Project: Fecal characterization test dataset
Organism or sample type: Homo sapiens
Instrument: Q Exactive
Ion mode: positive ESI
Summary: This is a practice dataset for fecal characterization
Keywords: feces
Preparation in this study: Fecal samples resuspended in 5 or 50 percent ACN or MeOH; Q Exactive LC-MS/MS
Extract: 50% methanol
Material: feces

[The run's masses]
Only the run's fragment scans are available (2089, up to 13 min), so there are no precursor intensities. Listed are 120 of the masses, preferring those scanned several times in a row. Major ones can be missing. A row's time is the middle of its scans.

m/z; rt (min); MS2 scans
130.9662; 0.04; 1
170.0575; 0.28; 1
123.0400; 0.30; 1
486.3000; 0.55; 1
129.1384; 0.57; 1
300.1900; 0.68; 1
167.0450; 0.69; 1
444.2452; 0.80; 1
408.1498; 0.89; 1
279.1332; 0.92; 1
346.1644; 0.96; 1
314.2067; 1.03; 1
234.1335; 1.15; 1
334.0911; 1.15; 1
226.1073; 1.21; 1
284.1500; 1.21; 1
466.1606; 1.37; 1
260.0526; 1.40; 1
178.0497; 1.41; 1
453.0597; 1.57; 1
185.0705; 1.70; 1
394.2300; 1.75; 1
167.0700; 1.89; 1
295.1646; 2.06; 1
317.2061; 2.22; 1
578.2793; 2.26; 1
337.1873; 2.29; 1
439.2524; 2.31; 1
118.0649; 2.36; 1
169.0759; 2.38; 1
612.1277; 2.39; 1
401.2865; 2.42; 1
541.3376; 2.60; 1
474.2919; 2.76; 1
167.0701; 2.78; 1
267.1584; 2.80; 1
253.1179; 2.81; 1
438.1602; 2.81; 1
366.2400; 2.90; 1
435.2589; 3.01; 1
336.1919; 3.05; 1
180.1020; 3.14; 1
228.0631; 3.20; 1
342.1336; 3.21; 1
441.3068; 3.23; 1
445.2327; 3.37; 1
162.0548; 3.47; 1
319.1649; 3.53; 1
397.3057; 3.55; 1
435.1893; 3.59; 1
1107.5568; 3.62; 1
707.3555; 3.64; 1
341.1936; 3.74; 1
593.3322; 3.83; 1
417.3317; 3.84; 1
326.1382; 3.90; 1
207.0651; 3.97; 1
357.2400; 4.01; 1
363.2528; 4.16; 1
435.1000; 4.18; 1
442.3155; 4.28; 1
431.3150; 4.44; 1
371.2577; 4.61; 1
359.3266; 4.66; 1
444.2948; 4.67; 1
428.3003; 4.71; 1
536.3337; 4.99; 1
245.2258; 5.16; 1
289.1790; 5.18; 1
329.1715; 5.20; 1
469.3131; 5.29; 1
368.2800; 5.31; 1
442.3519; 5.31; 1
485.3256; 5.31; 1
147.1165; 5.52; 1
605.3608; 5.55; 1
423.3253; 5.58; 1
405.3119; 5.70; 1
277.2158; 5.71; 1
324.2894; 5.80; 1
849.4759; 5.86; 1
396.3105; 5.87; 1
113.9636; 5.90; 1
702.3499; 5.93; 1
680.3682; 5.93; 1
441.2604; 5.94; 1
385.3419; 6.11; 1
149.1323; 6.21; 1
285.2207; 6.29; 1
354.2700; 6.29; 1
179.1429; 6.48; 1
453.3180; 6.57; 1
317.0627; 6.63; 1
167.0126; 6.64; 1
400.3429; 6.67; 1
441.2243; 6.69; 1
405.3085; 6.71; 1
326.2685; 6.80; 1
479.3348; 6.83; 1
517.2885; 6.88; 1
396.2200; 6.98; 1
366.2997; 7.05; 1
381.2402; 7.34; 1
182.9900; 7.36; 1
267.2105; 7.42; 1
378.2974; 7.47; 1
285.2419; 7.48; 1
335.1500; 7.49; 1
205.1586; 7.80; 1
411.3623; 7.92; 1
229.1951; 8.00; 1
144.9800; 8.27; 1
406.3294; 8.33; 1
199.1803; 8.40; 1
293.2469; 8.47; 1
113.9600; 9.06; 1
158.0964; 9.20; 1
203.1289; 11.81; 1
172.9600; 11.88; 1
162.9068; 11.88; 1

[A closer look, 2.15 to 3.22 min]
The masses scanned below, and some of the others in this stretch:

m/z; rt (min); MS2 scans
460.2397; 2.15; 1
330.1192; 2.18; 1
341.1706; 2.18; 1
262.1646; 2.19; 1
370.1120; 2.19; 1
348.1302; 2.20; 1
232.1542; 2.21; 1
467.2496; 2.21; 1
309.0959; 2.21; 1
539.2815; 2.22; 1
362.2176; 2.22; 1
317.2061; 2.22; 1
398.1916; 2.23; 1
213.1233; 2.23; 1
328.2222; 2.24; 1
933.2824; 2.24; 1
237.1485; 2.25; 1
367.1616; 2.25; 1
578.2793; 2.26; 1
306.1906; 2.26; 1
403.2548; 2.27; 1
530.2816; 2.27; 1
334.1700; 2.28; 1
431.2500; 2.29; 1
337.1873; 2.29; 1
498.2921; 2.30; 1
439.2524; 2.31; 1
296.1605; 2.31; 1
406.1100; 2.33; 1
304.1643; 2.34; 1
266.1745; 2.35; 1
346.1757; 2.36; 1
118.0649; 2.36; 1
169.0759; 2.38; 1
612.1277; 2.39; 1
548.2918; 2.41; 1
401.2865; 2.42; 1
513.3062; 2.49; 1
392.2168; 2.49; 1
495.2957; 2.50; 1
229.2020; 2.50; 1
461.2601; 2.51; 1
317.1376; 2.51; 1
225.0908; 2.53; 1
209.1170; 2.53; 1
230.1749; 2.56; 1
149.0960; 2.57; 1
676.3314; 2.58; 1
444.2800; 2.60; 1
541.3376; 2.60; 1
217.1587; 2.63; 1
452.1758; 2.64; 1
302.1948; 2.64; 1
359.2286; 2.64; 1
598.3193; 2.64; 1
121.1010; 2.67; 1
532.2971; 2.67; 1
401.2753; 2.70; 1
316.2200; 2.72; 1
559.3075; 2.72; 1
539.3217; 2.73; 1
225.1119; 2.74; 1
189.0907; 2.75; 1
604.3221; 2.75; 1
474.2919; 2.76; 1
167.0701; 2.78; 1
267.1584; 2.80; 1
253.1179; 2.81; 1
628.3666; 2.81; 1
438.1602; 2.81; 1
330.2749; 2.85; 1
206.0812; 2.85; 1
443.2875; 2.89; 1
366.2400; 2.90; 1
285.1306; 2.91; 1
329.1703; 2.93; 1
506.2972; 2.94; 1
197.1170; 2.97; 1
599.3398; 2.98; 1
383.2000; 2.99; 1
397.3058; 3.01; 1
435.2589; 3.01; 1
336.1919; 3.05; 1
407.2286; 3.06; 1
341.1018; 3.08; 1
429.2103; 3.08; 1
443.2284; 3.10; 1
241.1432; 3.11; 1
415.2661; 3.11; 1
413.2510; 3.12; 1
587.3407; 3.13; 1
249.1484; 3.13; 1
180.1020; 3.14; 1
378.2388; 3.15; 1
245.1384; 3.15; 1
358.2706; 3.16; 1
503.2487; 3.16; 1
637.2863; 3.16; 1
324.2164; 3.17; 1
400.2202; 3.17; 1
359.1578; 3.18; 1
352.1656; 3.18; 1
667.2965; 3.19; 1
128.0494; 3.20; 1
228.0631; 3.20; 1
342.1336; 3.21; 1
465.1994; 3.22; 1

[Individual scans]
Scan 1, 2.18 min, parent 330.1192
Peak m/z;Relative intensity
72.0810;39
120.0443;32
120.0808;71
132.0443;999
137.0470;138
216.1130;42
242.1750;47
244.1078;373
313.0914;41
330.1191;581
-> By mass alone: 120.0808 C8H10N+.

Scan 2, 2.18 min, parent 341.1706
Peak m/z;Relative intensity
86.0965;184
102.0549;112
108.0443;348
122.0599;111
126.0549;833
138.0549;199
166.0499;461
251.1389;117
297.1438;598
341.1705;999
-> Reads as metal adduct ion.

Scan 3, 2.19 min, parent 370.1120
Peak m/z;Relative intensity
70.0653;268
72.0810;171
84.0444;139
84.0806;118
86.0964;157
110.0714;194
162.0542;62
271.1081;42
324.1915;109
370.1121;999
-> By mass alone: 110.0714 C5H8N3+, 86.0964 C5H12N+, 84.0444 C4H6NO+, 72.0810 C4H10N+, 70.0653 C4H8N+. Often a marker: 110.0714 (histidine immonium), 86.0964 (leucine or isoleucine immonium), 84.0444 (glutamate or glutamine fragment); isomers are possible.

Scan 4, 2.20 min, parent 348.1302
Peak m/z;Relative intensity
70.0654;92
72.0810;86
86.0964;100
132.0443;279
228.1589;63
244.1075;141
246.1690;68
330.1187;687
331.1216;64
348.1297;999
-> By mass alone: 86.0964 C5H12N+, 72.0810 C4H10N+, 70.0654 C4H8N+.

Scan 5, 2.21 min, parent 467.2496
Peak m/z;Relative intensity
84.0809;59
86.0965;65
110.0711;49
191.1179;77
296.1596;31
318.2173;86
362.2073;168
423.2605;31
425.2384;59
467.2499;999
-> Tentative composition C22H35N4O7+.

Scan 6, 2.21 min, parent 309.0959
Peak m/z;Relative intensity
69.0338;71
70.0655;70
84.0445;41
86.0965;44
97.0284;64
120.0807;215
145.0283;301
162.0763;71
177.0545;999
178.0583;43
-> Neutral losses: C5H8O4 to 177.0545. By mass alone: 162.0763 C6H12NO4+, 120.0807 C8H10N+, 97.0284 C5H5O2+, 70.0655 C4H8N+, 69.0338 C4H5O+. Often a marker: 120.0807 (phenylalanine immonium); isomers are possible.

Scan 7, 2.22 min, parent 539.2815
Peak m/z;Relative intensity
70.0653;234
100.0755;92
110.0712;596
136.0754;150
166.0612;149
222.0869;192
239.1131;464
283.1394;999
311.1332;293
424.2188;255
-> Tentative composition C24H39N6O8+.

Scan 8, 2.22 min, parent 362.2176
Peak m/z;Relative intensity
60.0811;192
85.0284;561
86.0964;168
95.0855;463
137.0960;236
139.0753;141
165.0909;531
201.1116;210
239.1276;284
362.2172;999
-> Likely the lipid CAR 10:1;O3 (C17H31NO7, [M+H]+).

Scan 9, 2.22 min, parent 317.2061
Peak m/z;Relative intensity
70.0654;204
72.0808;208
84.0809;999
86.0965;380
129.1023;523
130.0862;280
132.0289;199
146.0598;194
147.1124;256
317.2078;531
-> C15H29N2O5+; most likely C15H28N2O5 as [M+H]+. No structure assigned. Class: Carboxylic acids and derivatives.
Possible structures for C15H28N2O5 [M+H]+ (probability):
9-[[(1S)-5-amino-1-carboxypentyl]amino]-9-oxononanoic acid, NCCCCC(NC(=O)CCCCCCCC(=O)O)C(=O)O (in silico), p=0.17
9-[[(5S)-5-amino-5-carboxypentyl]amino]-9-oxononanoic acid, NC(CCCCNC(=O)CCCCCCCC(=O)O)C(=O)O, p=0.11
not listed, p=0.72

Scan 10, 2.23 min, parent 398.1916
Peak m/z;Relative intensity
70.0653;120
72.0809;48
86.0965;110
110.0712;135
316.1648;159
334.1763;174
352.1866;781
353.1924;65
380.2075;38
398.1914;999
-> Fragment formulas: 352.1866 C17H26N3O5+, 334.1763 C17H24N3O4+, 316.1648 C17H22N3O3+, 110.0712 C5H8N3+, 86.0965 C5H12N+, 70.0653 C4H8N+. Tentative composition C18H28N3O7+.

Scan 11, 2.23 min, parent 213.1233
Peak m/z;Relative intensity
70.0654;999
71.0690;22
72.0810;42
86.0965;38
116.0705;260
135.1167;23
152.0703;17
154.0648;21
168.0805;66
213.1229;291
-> Peaks explained: 116.0705 C5H10NO2+, 72.0810 C4H10N+, 70.0654 C4H8N+. C10H17N2O3+; most likely C10H16N2O3 as [M+H]+. No structure assigned.
Possible structures for C10H16N2O3 [M+H]+ (probability):
Pro-Pro, O=C(O)C1CCCN1C(=O)C1CCCN1, p=0.60
not listed, p=0.40

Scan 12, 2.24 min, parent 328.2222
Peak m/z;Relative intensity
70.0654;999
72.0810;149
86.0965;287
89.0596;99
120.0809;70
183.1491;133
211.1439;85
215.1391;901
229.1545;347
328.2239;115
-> Fragments: 229.1545 C11H21N2O3+, 215.1391 C10H19N2O3+, 86.0965 C5H12N+, 70.0654 C4H8N+. C16H30N3O4+; most likely C16H29N3O4 as [M+H]+. No structure assigned.
Possible structures for C16H29N3O4 [M+H]+ (probability):
Ile-Pro-Val, CCC(C)C(N)C(=O)N1CCCC1C(=O)NC(C(=O)O)C(C)C, p=0.28
Leu-Pro-Val, CC(C)CC(N)C(=O)N1CCCC1C(=O)NC(C(=O)O)C(C)C, p=0.10
CCC(C)C(NC(=O)C1CCCN1C(=O)C(N)C(C)C)C(=O)O, p=0.03
not listed, p=0.59

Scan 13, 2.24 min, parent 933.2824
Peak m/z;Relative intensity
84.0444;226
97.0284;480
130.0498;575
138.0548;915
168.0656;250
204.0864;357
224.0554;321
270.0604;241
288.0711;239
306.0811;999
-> By mass alone: 168.0656 C8H10NO3+, 138.0548 C7H8NO2+, 130.0498 C5H8NO3+, 97.0284 C5H5O2+, 84.0444 C4H6NO+. Often a marker: 84.0444 (glutamate or glutamine fragment); isomers are possible.

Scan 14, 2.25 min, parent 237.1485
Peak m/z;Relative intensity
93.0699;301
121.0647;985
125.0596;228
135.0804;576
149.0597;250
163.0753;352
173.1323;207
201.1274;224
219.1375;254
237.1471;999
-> Ion formula C14H21O3+; adduct and structure open.

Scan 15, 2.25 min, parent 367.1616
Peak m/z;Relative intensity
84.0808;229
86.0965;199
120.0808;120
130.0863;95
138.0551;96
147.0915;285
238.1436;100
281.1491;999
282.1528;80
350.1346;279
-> Candidate ion formulas, none certain: C16H23N4O6+ 0.52; C19H24N2NaO4+ 0.10. Neutral losses: NH3 to 350.1346. By mass alone: 147.0915 C9H11N2+, 138.0551 C7H8NO2+, 120.0808 C8H10N+, 86.0965 C5H12N+, 84.0808 C5H10N+. Often a marker: 86.0965 (leucine or isoleucine immonium), 84.0808 (lysine or pipecolate immonium); isomers are possible.

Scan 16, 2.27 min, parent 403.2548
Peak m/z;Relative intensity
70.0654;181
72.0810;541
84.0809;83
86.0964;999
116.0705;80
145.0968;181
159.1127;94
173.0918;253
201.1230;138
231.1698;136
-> Assigned ions: 173.0918 C7H13N2O3+, 86.0964 C5H12N+, 72.0810 C4H10N+, 70.0654 C4H8N+. C18H35N4O6+; most likely C18H34N4O6 as [M+H]+. No structure assigned.

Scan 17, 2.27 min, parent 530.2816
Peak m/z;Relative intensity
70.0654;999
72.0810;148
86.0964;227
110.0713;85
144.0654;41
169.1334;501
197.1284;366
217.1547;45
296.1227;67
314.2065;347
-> C23H40N5O9+; most likely C23H39N5O9 as [M+H]+. No structure assigned.

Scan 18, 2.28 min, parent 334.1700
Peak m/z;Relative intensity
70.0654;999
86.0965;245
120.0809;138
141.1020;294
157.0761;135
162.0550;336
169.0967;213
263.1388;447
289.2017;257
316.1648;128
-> By mass alone: 157.0761 C10H9N2+, 141.1020 C7H13N2O+, 120.0809 C8H10N+, 86.0965 C5H12N+, 70.0654 C4H8N+. Often a marker: 86.0965 (leucine or isoleucine immonium), 70.0654 (proline immonium); isomers are possible.

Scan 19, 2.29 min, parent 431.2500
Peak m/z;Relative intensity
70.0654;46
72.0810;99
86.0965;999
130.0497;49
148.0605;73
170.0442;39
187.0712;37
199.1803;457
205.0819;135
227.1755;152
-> Assigned product ions: 199.1803 C11H23N2O+, 86.0965 C5H12N+. C19H35N4O7+; most likely C19H34N4O7 as [M+H]+. No structure assigned.

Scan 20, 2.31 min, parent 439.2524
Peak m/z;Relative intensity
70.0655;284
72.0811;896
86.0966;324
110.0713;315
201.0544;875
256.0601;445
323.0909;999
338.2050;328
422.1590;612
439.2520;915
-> C19H36N4NaO6+; most likely C19H36N4O6 as [M+Na]+. No structure assigned. Class: Polypeptides. This ion alone may not settle the call.

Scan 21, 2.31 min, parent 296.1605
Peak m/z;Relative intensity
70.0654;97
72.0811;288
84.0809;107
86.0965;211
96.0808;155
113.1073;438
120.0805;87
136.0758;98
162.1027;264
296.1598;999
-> Ion formula C14H22N3O4+; adduct and structure open.

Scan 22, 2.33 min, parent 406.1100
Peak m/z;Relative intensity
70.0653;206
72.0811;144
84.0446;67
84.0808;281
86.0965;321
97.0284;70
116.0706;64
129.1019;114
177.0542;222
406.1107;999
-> Candidate ion formulas, none certain: C15H24N3O6S2+ 0.11. By mass alone: 129.1019 C6H13N2O+, 86.0965 C5H12N+, 84.0808 C5H10N+, 72.0811 C4H10N+, 70.0653 C4H8N+. Often a marker: 86.0965 (leucine or isoleucine immonium), 84.0808 (lysine or pipecolate immonium), 70.0653 (proline immonium); isomers are possible.

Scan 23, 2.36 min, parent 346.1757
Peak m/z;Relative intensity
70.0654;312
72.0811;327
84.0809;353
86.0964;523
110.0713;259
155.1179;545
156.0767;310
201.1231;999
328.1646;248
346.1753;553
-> Tentative composition C18H24N3O4+.
Possible structures for C18H23N3O4 [M+H]+ (probability):
CC(=O)NC(CCCCNCC(=O)c1c[nH]c2ccccc12)C(=O)O (in silico), p=0.16
not listed, p=0.84

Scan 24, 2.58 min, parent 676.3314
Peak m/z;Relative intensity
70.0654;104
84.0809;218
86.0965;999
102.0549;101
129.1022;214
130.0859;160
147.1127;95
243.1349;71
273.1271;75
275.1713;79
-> Assigned ions: 130.0859 C6H12NO2+, 129.1022 C6H13N2O+, 86.0965 C5H12N+, 84.0809 C5H10N+. Tentative composition C28H50N7O10S+.
Possible structures for C28H49N7O10S [M+H]+ (probability):
CSCCC(NC=O)C(=O)NC(CC(C)C)C(=O)NC(CCC(=O)O)C(=O)NCC(=O)NC(C)C(=O)NC(CCCCN)C(=O)O (in silico), p=0.12
not listed, p=0.88

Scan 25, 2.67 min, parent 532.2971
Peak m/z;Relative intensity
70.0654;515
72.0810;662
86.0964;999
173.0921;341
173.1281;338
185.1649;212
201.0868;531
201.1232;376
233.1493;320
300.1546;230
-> C23H42N5O9+; most likely C23H41N5O9 as [M+H]+. No structure assigned.

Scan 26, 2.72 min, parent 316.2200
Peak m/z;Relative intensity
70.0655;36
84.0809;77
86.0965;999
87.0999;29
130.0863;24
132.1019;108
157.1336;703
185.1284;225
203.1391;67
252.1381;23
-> By mass alone: 132.1019 C6H14NO2+, 86.0965 C5H12N+, 84.0809 C5H10N+. Often a marker: 86.0965 (leucine or isoleucine immonium); isomers are possible.

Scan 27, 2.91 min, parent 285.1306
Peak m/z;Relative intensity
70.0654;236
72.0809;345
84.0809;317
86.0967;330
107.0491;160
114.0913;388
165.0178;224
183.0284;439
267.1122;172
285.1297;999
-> By mass alone: 114.0913 C6H12NO+, 86.0967 C5H12N+, 84.0809 C5H10N+, 72.0809 C4H10N+, 70.0654 C4H8N+. Often a marker: 86.0967 (leucine or isoleucine immonium), 84.0809 (lysine or pipecolate immonium), 70.0654 (proline immonium); isomers are possible.

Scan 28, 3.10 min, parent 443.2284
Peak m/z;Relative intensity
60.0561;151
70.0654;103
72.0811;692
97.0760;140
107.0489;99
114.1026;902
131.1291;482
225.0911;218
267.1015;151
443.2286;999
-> C23H31N4O5+; most likely C23H30N4O5 as [M+H]+. No structure assigned.

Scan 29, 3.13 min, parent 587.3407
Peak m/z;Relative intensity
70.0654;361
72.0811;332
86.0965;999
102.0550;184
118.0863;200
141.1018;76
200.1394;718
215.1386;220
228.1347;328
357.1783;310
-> C26H47N6O9+; most likely C26H46N6O9 as [M+H]+. No structure assigned.

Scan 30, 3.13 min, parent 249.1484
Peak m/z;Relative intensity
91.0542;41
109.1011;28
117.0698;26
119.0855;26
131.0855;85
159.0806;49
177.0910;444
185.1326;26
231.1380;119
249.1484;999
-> C15H21O3+; most likely C15H20O3 as [M+H]+. No structure assigned.

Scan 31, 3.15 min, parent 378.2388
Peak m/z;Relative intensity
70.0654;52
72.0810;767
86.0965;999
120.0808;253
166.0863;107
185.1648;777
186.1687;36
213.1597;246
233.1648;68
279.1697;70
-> C20H32N3O4+; most likely C20H31N3O4 as [M+H]+. No structure assigned.
Possible structures for C20H31N3O4 [M+H]+ (probability):
Val-Leu-Phe, CC(C)CC(NC(=O)C(N)C(C)C)C(=O)NC(Cc1ccccc1)C(=O)O, p=0.19
Val-Ile-Phe, CCC(C)C(NC(=O)C(N)C(C)C)C(=O)NC(Cc1ccccc1)C(=O)O, p=0.08
not listed, p=0.73

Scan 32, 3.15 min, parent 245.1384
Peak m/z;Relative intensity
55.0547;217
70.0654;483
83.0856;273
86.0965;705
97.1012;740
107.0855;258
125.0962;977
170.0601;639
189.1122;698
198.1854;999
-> Neutral losses: C6H10O5 to 83.0856. By mass alone: 125.0962 C8H13O+, 97.1012 C7H13+, 86.0965 C5H12N+, 83.0856 C6H11+, 70.0654 C4H8N+. Often a marker: 86.0965 (leucine or isoleucine immonium), 70.0654 (proline immonium); isomers are possible.

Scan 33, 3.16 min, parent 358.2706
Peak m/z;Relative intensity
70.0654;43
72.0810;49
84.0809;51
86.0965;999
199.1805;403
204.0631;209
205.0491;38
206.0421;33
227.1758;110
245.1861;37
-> Fragment formulas: 227.1758 C12H23N2O2+, 199.1805 C11H23N2O+, 86.0965 C5H12N+, 84.0809 C5H10N+, 72.0810 C4H10N+, 70.0654 C4H8N+. C18H36N3O4+; most likely C18H35N3O4 as [M+H]+. No structure assigned.
Possible structures for C18H35N3O4 [M+H]+ (probability):
Leu-leu-leu, CC(C)CC(N)C(=O)NC(CC(C)C)C(=O)NC(CC(C)C)C(=O)O, p=0.15
Ile-Ile-Ile, CCC(C)C(N)C(=O)NC(C(=O)NC(C(=O)O)C(C)CC)C(C)CC, p=0.04
not listed, p=0.81

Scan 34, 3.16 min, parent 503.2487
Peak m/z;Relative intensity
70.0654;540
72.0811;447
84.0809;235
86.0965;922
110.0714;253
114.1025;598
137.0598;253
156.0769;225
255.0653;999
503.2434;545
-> Candidate ion formulas, none certain: C25H35N4O7+ 0.08. By mass alone: 114.1025 C5H12N3+, 110.0714 C5H8N3+, 86.0965 C5H12N+, 72.0811 C4H10N+, 70.0654 C4H8N+. Often a marker: 110.0714 (histidine immonium), 86.0965 (leucine or isoleucine immonium), 70.0654 (proline immonium); isomers are possible.

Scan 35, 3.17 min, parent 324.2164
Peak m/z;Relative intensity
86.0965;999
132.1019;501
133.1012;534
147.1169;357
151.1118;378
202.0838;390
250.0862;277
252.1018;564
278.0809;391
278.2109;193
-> [M+H]+ of C18H29NO4; probably JA-L-Ile, CCC=CCC1C(=O)CCC1CC(=O)NC(C(=O)O)C(C)CC or a near isomer.

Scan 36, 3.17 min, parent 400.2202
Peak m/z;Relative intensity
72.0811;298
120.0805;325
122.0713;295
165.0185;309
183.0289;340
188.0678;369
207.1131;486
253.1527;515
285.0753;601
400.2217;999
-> Appears at about the same time as scan 31, and together they fit one molecule, C20H31N3O4, as [M+H]+ there and [M+Na]+ here. That would make the ion C20H31N3NaO4+.

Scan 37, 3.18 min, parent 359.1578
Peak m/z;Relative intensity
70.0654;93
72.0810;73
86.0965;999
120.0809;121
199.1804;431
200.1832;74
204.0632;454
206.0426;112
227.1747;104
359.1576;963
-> By mass alone: 120.0809 C8H10N+, 86.0965 C5H12N+, 72.0810 C4H10N+, 70.0654 C4H8N+. Often a marker: 86.0965 (leucine or isoleucine immonium); isomers are possible.

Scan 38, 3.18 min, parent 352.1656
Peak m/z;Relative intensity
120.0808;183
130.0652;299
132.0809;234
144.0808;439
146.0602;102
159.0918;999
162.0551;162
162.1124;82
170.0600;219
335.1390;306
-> Level 2: Trp-Phe | C20H21N3O3 | [M+H]+ | NC(Cc1c[nH]c2ccccc12)C(=O)NC(Cc1ccccc1)C(=O)O

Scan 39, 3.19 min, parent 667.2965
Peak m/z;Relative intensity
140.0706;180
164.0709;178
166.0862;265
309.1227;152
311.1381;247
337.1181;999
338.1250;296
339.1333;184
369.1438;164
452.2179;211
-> C34H43N4O10+; most likely C34H42N4O10 as [M+H]+. No structure assigned.

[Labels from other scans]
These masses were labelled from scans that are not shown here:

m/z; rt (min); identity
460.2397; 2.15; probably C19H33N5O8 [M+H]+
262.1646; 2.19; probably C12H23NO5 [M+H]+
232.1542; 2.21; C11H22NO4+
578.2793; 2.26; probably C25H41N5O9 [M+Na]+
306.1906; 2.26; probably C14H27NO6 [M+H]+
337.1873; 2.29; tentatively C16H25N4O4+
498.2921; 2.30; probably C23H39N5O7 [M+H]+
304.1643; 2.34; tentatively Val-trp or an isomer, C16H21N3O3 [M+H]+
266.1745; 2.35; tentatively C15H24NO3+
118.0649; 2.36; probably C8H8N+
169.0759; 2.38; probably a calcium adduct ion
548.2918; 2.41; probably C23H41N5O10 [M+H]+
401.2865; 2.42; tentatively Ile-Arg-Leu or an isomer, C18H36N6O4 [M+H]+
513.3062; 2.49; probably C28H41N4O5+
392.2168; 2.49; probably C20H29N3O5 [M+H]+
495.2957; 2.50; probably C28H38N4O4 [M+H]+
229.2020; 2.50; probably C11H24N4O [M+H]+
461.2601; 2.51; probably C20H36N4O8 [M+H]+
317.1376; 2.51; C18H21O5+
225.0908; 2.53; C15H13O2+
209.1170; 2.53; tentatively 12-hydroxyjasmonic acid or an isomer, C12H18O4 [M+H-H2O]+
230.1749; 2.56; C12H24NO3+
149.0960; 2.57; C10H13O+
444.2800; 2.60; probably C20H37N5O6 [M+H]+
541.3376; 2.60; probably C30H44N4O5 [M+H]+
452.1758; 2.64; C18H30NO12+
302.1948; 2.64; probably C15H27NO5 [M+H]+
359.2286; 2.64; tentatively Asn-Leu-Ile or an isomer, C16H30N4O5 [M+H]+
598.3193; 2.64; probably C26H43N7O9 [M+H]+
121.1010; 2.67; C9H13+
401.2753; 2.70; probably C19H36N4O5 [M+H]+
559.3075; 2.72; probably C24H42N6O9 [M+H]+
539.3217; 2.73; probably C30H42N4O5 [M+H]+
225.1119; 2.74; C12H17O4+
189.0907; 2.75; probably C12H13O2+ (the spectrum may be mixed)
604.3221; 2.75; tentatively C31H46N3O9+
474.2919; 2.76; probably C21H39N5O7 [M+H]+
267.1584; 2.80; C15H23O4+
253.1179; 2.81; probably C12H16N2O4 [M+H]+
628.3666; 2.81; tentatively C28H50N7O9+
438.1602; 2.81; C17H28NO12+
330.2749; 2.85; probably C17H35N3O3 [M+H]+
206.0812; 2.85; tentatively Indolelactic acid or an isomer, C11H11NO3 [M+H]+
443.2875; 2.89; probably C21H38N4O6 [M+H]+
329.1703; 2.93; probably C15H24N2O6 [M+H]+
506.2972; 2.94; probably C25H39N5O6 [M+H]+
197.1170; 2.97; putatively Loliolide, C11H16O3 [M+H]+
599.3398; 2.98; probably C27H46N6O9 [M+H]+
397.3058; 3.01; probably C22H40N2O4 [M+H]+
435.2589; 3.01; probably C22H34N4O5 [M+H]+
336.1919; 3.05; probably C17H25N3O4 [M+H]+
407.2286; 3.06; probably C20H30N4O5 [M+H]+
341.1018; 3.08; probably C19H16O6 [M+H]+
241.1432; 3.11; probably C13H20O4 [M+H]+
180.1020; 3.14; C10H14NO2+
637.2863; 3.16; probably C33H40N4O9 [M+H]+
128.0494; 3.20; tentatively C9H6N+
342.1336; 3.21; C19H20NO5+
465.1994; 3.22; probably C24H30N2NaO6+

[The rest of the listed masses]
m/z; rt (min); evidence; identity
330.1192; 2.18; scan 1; unassigned
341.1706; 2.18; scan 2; probably a metal adduct ion
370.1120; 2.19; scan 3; unassigned
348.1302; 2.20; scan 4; unassigned
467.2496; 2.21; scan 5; tentatively C22H35N4O7+
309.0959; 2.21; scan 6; unassigned
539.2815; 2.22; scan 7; tentatively C24H39N6O8+
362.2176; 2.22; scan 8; likely CAR 10:1;O3, C17H31NO7 [M+H]+
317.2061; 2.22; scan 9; probably C15H28N2O5 [M+H]+
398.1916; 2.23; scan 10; tentatively C18H28N3O7+
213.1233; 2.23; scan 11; probably C10H16N2O3 [M+H]+
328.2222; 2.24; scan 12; probably C16H29N3O4 [M+H]+
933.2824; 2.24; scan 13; unassigned
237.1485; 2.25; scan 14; C14H21O3+
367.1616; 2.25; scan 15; unassigned
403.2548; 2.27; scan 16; probably C18H34N4O6 [M+H]+
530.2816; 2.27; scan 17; probably C23H39N5O9 [M+H]+
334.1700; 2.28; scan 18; unassigned
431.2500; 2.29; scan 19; probably C19H34N4O7 [M+H]+
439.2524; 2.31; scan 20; probably C19H36N4O6 [M+Na]+
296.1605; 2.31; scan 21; C14H22N3O4+
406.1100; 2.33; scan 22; unassigned
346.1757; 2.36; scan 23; tentatively C18H24N3O4+
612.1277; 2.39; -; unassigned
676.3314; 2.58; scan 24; tentatively C28H50N7O10S+
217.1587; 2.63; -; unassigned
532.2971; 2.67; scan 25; probably C23H41N5O9 [M+H]+
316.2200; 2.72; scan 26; unassigned
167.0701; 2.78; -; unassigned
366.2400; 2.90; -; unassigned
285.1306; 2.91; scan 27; unassigned
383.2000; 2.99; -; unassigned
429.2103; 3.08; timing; probably [M+Na]+ of the molecule that gives 407.2286 (C20H30N4O5)
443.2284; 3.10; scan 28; probably C23H30N4O5 [M+H]+
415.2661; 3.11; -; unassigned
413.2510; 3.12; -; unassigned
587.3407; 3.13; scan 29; probably C26H46N6O9 [M+H]+
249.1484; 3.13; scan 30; probably C15H20O3 [M+H]+
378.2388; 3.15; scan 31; probably C20H31N3O4 [M+H]+
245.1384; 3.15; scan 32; unassigned
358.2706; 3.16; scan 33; probably C18H35N3O4 [M+H]+
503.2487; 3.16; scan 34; unassigned
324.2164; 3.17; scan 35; likely JA-L-Ile or an isomer, C18H29NO4 [M+H]+
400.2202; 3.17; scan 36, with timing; probably [M+Na]+ of the molecule that gives 378.2388 (C20H31N3O4)
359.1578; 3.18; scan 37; unassigned
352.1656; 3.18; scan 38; putatively Trp-Phe, C20H21N3O3 [M+H]+
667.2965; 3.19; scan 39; probably C34H42N4O10 [M+H]+
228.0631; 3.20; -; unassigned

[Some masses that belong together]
- At 3.06 min, 2 masses probably come from one molecule, C20H30N4O5: 407.2286 [M+H]+ and 429.2103 [M+Na]+.
- At 3.15 min, 2 masses probably come from one molecule, C20H31N3O4: 378.2388 [M+H]+ and 400.2202 [M+Na]+.